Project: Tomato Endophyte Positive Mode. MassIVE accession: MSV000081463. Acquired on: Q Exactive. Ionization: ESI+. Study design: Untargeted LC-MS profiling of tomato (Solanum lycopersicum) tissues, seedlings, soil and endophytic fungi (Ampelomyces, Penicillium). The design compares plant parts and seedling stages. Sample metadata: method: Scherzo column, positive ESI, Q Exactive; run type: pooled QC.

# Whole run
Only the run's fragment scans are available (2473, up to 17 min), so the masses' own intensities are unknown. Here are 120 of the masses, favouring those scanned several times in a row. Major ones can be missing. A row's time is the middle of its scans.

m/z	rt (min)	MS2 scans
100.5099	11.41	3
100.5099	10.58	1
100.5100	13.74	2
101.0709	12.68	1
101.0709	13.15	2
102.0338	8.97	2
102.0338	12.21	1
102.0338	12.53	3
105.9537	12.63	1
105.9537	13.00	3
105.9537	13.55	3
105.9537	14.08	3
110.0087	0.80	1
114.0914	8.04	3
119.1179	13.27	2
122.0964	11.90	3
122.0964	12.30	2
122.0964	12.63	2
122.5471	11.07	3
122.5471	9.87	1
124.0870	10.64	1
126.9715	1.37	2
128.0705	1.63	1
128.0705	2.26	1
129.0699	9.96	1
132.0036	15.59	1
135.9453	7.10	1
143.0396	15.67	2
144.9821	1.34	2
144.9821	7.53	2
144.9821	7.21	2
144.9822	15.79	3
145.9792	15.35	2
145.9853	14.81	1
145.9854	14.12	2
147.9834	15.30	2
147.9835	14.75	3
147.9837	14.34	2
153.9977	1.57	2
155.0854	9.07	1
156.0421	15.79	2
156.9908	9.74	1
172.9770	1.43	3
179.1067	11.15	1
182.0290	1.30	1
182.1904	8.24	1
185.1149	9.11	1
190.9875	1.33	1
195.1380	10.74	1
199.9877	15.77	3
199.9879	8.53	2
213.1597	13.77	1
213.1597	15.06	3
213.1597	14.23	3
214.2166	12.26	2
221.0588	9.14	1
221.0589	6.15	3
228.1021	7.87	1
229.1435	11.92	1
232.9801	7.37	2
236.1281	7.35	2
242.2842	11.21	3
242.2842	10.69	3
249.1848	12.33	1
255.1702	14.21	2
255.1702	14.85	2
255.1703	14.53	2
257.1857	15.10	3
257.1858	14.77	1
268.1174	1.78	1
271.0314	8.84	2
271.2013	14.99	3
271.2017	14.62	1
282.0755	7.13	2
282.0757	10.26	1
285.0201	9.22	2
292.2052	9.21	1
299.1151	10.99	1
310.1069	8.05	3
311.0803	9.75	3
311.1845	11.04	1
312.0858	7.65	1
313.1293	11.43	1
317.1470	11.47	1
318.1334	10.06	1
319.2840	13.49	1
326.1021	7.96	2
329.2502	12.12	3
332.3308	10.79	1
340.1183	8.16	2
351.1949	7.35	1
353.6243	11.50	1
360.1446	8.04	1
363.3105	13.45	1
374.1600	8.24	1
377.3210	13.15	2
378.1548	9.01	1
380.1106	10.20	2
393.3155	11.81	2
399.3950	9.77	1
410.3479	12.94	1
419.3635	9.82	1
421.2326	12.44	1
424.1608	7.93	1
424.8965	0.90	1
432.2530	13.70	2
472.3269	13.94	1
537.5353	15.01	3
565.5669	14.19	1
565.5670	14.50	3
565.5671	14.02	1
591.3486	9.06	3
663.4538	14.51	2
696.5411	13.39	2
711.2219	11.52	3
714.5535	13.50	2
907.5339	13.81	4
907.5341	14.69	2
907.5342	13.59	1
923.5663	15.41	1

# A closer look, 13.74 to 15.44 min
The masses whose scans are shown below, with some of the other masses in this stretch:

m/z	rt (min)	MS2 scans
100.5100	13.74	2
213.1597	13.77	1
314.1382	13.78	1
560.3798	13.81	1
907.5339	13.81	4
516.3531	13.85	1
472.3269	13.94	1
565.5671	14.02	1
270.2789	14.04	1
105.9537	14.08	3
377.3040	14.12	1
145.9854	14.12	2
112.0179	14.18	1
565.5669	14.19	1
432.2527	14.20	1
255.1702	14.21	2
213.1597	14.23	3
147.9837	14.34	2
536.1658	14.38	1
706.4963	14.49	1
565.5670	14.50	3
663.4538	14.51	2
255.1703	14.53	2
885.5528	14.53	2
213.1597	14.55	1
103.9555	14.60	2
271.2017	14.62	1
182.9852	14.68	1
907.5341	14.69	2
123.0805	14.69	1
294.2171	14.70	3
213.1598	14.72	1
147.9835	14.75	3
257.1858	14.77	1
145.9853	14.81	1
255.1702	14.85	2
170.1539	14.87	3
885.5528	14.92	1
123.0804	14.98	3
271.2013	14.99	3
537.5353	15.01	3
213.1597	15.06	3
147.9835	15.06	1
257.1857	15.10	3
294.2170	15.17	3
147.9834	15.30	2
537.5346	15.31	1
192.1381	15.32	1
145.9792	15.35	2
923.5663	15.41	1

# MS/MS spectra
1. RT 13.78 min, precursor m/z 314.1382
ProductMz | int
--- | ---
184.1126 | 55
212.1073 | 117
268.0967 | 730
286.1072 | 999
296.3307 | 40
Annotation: [M+H]+ of C18H19NO4, probably Coumarin 314, CCOC(=O)c1cc2cc3c4c(c2oc1=O)CCCN4CCC3. Estimated probability 0.89. Class: Coumarins and derivatives.
Chance of each structure for C18H19NO4 [M+H]+: Coumarin 314, CCOC(=O)c1cc2cc3c4c(c2oc1=O)CCCN4CCC3: 0.89 | other: 0.11
Fragment ions: 184.1126 = C13H14N+ | 212.1073 = C14H14NO+ | 268.0967 = C16H14NO3+ | 286.1072 = C16H16NO4+

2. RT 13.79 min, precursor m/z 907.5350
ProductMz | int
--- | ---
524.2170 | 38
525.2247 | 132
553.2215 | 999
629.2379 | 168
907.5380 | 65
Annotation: Tentative composition C55H72N4NaO6+. Estimated probability 0.63.

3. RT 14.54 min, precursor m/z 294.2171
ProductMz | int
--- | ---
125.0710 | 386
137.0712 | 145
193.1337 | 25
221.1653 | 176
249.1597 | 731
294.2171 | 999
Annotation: Precursor loses C2H7N to 249.1597. Tentative formulas, best first: C16H28N3O2+, score 0.71. Under C16H28N3O2+: peaks explained: 249.1597 C14H21N2O2+, 221.1653 C13H21N2O+, 137.0712 C7H9N2O+, 125.0710 C6H9N2O+.

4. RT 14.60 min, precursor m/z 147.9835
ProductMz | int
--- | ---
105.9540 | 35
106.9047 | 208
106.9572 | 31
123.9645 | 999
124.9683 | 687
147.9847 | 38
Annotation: Reads as inorganic or metal-containing ion. Estimated probability 0.80.

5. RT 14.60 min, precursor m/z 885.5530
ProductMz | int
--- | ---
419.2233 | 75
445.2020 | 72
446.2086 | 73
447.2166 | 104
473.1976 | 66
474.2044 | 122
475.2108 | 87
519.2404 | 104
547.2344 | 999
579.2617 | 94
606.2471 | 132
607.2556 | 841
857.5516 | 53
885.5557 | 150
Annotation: Tentatively Pheophytin-b, C=Cc1c(C)c2cc3nc(c4c5[nH]c(cc6nc(cc1[nH]2)C(C=O)=C6CC)c(C)c5C(=O)C4C(=O)OC)C(CCC(=O)OCC=C(C)CCCC(C)CCCC(C)CCCC(C)C)C3C or a related isomer (C55H72N4O6, [M+H]+). Estimated probability 0.64. Class: Tetrapyrroles and derivatives.
Fragment ions: 475.2108 = C29H31O6+ | 547.2344 = C33H31N4O4+ | 606.2471 = C35H34N4O6+• | 607.2556 = C35H35N4O6+ | 885.5557 = C55H73N4O6+ (precursor)

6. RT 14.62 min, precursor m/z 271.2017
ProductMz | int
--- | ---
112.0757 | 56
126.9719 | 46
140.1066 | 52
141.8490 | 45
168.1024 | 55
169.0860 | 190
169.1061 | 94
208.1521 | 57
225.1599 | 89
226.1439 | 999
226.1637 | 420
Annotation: Precursor loses C2H7N to 226.1439.

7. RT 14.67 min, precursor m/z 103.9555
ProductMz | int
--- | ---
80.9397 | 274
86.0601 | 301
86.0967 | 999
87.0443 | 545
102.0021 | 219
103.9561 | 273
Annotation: Unassigned.

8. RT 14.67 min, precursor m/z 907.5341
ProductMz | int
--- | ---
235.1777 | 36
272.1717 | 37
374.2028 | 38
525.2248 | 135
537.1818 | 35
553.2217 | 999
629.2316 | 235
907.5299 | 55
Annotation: Tentative composition C55H72N4NaO6+. Estimated probability 0.63.

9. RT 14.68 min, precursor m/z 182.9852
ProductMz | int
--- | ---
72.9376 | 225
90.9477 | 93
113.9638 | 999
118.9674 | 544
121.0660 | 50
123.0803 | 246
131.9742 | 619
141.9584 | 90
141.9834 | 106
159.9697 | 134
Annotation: Reads as inorganic or metal-containing ion. Estimated probability 0.80.

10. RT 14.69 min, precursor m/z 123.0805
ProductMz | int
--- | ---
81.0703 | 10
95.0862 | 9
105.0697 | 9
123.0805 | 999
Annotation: C8H11O+; most likely C8H10O as [M+H]+. No structure assigned. Estimated probability 0.89.
Chance of each structure for C8H10O [M+H]+: 5-methylbicyclo[2.2.1]hept-5-en-2-one, CC1=CC2CC1CC2=O: 0.12 | 4-ethenylcyclohex-2-en-1-one, C=CC1C=CC(=O)CC1: 0.08 | 1-(4-methylcyclopenta-1,3-dien-1-yl)ethanone, CC(=O)C1=CC=C(C)C1: 0.06 | oct-4-en-1-yn-3-one, C#CC(=O)C=CCCC: 0.05 | other: 0.69
Fragment ions: 81.0703 = C6H9+ | 95.0862 = C7H11+ | 105.0697 = C8H9+ | 123.0805 = C8H11O+ (precursor)

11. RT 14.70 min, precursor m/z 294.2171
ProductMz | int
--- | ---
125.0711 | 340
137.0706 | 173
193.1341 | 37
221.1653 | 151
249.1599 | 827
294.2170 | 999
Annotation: Precursor loses C2H7N to 249.1599. Tentative formulas, best first: C16H28N3O2+, score 0.76. Under C16H28N3O2+: peaks explained: 249.1599 C14H21N2O2+, 221.1653 C13H21N2O+, 193.1341 C11H17N2O+, 137.0706 C7H9N2O+, 125.0711 C6H9N2O+.

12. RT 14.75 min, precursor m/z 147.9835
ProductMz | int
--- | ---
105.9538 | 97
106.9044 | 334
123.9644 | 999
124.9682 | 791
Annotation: Reads as inorganic or metal-containing ion. Estimated probability 0.80.

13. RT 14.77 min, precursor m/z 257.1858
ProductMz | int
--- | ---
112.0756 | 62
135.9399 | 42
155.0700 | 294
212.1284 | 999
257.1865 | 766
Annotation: Tentative composition C13H25N2O3+. A better scan would help confirm this. Estimated probability 0.73.
Fragment ions: 112.0756 = C6H10NO+ | 155.0700 = C8H11O3+ | 212.1284 = C11H18NO3+ | 257.1865 = C13H25N2O3+ (precursor)

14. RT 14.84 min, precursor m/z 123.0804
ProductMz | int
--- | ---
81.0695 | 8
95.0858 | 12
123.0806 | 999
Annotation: C8H11O+; most likely C8H10O as [M+H]+. No structure assigned. Estimated probability 0.88.
Chance of each structure for C8H10O [M+H]+: 2,6-Xylenol, Cc1cccc(C)c1O: 0.17 | 2,3-dimethylphenol, Cc1cccc(O)c1C: 0.08 | 3,4-Xylenol, Cc1ccc(O)cc1C: 0.06 | 2-Phenylethanol, OCCc1ccccc1: 0.05 | 2,4-dimethylphenol, Cc1ccc(O)c(C)c1: 0.05 | other: 0.59
Fragment ions: 81.0695 = C6H9+ | 95.0858 = C7H11+ | 123.0806 = C8H11O+ (precursor)

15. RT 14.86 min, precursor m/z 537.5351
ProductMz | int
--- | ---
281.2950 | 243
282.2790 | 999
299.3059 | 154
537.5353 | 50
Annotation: Likely N-[2-(hexadecanoylamino)ethyl]hexadecanamide, CCCCCCCCCCCCCCCC(=O)NCCNC(=O)CCCCCCCCCCCCCCC or a close isomer (C34H68N2O2, [M+H]+). Estimated probability 0.73. Class: Fatty Acyls.
Fragment ions: 281.2950 = C18H37N2+ | 282.2790 = C18H36NO+ | 299.3059 = C18H39N2O+ | 537.5353 = C34H69N2O2+ (precursor)

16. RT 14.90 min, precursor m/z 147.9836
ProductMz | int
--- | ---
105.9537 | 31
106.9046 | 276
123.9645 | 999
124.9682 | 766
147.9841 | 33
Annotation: Reads as inorganic or metal-containing ion. Estimated probability 0.80.

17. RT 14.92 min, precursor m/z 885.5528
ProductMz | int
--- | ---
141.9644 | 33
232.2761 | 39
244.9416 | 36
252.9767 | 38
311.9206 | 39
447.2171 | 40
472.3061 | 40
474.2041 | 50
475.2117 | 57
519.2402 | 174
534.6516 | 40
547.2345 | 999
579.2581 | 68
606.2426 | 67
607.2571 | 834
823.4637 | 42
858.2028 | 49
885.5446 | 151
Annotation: Tentatively Pheophytin-b, C=Cc1c(C)c2cc3nc(c4c5[nH]c(cc6nc(cc1[nH]2)C(C=O)=C6CC)c(C)c5C(=O)C4C(=O)OC)C(CCC(=O)OCC=C(C)CCCC(C)CCCC(C)CCCC(C)C)C3C or a related isomer (C55H72N4O6, [M+H]+). Estimated probability 0.64.
Fragment ions: 519.2402 = C32H31N4O3+ | 547.2345 = C33H31N4O4+ | 579.2581 = C34H35N4O5+ | 607.2571 = C35H35N4O6+ | 885.5446 = C55H73N4O6+ (precursor)

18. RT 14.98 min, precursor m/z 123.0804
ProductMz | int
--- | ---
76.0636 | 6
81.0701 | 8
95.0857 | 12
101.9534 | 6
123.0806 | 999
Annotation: C8H11O+; most likely C8H10O as [M+H]+. No structure assigned. Estimated probability 0.71.
Chance of each structure for C8H10O [M+H]+: 2-methylbicyclo[3.1.0]hex-2-ene-6-carbaldehyde, CC1=CCC2C(C=O)C12: 0.06 | 2-propan-2-ylcyclopenta-2,4-dien-1-one, CC(C)C1=CC=CC1=O: 0.04 | other: 0.90
Fragment ions: 81.0701 = C6H9+ | 95.0857 = C7H11+ | 123.0806 = C8H11O+ (precursor)

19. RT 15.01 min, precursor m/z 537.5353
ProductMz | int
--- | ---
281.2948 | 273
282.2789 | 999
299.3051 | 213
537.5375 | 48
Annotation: Likely N-[2-(hexadecanoylamino)ethyl]hexadecanamide, CCCCCCCCCCCCCCCC(=O)NCCNC(=O)CCCCCCCCCCCCCCC or a close isomer (C34H68N2O2, [M+H]+). Estimated probability 0.73.
Fragment ions: 281.2948 = C18H37N2+ | 282.2789 = C18H36NO+ | 299.3051 = C18H39N2O+ | 537.5375 = C34H69N2O2+ (precursor)

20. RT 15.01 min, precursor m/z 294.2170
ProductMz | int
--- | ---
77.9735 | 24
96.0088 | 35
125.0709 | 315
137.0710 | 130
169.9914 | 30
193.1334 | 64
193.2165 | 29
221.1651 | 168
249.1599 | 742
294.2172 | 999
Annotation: Precursor loses C2H7N to 249.1599. Tentative formulas, best first: C16H28N3O2+, score 0.58. Under C16H28N3O2+: assigned product ions: 249.1599 C14H21N2O2+, 221.1651 C13H21N2O+, 193.1334 C11H17N2O+, 137.0710 C7H9N2O+, 125.0709 C6H9N2O+, 96.0088 C4H2NO2+.

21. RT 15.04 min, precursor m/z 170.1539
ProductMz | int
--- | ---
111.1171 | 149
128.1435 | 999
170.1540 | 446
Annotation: C10H20NO+; most likely C10H19NO as [M+H]+. No structure assigned. Estimated probability 0.89.
Chance of each structure for C10H19NO [M+H]+: 1-(azonan-1-yl)ethanone, CC(=O)N1CCCCCCCC1: 0.22 | other: 0.78
Fragment ions: 111.1171 = C8H15+ | 128.1435 = C8H18N+ | 170.1540 = C10H20NO+ (precursor)

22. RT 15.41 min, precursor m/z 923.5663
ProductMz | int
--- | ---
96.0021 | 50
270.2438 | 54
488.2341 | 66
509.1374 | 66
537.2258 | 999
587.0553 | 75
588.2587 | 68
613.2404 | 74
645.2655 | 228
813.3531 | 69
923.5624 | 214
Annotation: C56H76N4NaO6+; most likely C56H76N4O6 as [M+Na]+. No structure assigned. This ion alone may not settle the call. Estimated probability 0.80.
Fragment ions: 270.2438 = C16H32NO2+ | 509.1374 = C32H22NaO5+ | 613.2404 = C35H34N4NaO5+ | 923.5624 = C56H76N4NaO6+ (precursor)

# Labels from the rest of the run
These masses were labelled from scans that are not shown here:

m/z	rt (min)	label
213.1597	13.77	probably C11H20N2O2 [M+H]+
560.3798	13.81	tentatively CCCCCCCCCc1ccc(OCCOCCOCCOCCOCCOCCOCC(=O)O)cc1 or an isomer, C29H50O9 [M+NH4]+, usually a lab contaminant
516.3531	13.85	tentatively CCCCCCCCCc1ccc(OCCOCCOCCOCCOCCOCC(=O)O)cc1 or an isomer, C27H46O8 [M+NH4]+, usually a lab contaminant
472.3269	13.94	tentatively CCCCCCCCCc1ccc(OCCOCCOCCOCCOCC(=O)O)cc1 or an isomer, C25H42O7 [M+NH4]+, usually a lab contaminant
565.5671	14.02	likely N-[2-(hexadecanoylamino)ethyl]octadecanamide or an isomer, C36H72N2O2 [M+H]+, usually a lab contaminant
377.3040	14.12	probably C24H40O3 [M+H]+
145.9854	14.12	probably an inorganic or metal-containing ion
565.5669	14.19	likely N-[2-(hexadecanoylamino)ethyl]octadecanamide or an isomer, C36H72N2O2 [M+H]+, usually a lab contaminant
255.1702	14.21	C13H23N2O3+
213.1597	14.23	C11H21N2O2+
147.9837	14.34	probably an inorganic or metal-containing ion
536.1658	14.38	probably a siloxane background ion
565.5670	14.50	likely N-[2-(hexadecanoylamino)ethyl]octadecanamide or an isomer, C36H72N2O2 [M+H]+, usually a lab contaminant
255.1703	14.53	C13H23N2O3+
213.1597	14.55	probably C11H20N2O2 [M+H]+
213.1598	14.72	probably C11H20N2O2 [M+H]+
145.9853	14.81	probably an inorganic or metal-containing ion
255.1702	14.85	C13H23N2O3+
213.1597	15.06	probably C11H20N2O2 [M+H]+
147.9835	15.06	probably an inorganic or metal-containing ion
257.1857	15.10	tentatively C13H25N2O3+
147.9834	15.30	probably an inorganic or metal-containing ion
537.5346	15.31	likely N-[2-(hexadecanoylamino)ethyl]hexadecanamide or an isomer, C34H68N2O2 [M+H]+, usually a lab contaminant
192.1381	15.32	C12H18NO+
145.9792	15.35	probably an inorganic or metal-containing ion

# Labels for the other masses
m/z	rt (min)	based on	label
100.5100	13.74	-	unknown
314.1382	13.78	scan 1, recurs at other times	likely Coumarin 314, C18H19NO4 [M+H]+, usually a lab contaminant (perhaps background, or a peak's tail)
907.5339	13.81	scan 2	tentatively C55H72N4NaO6+
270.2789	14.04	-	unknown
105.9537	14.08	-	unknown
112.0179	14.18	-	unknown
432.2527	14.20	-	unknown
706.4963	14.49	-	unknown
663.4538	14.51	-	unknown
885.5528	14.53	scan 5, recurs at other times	tentatively Pheophytin-b or an isomer, C55H72N4O6 [M+H]+ (perhaps background, or a peak's tail)
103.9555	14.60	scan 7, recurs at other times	unknown (perhaps background, or a peak's tail)
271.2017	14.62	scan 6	unknown
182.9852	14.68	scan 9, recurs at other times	probably an inorganic or metal-containing ion (perhaps background, or a peak's tail)
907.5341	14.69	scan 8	tentatively C55H72N4NaO6+
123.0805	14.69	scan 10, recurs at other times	probably C8H10O [M+H]+ (perhaps background, or a peak's tail)
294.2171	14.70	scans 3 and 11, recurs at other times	unknown (perhaps background, or a peak's tail)
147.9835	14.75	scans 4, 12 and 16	probably an inorganic or metal-containing ion
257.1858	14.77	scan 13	tentatively C13H25N2O3+
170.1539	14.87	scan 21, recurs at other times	probably C10H19NO [M+H]+ (perhaps background, or a peak's tail)
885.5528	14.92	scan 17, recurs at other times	tentatively Pheophytin-b or an isomer, C55H72N4O6 [M+H]+ (perhaps background, or a peak's tail)
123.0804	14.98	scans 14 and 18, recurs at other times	probably C8H10O [M+H]+ (perhaps background, or a peak's tail)
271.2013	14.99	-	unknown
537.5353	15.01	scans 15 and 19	likely N-[2-(hexadecanoylamino)ethyl]hexadecanamide or an isomer, C34H68N2O2 [M+H]+, usually a lab contaminant
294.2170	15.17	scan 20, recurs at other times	unknown (perhaps background, or a peak's tail)
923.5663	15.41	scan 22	probably C56H76N4O6 [M+Na]+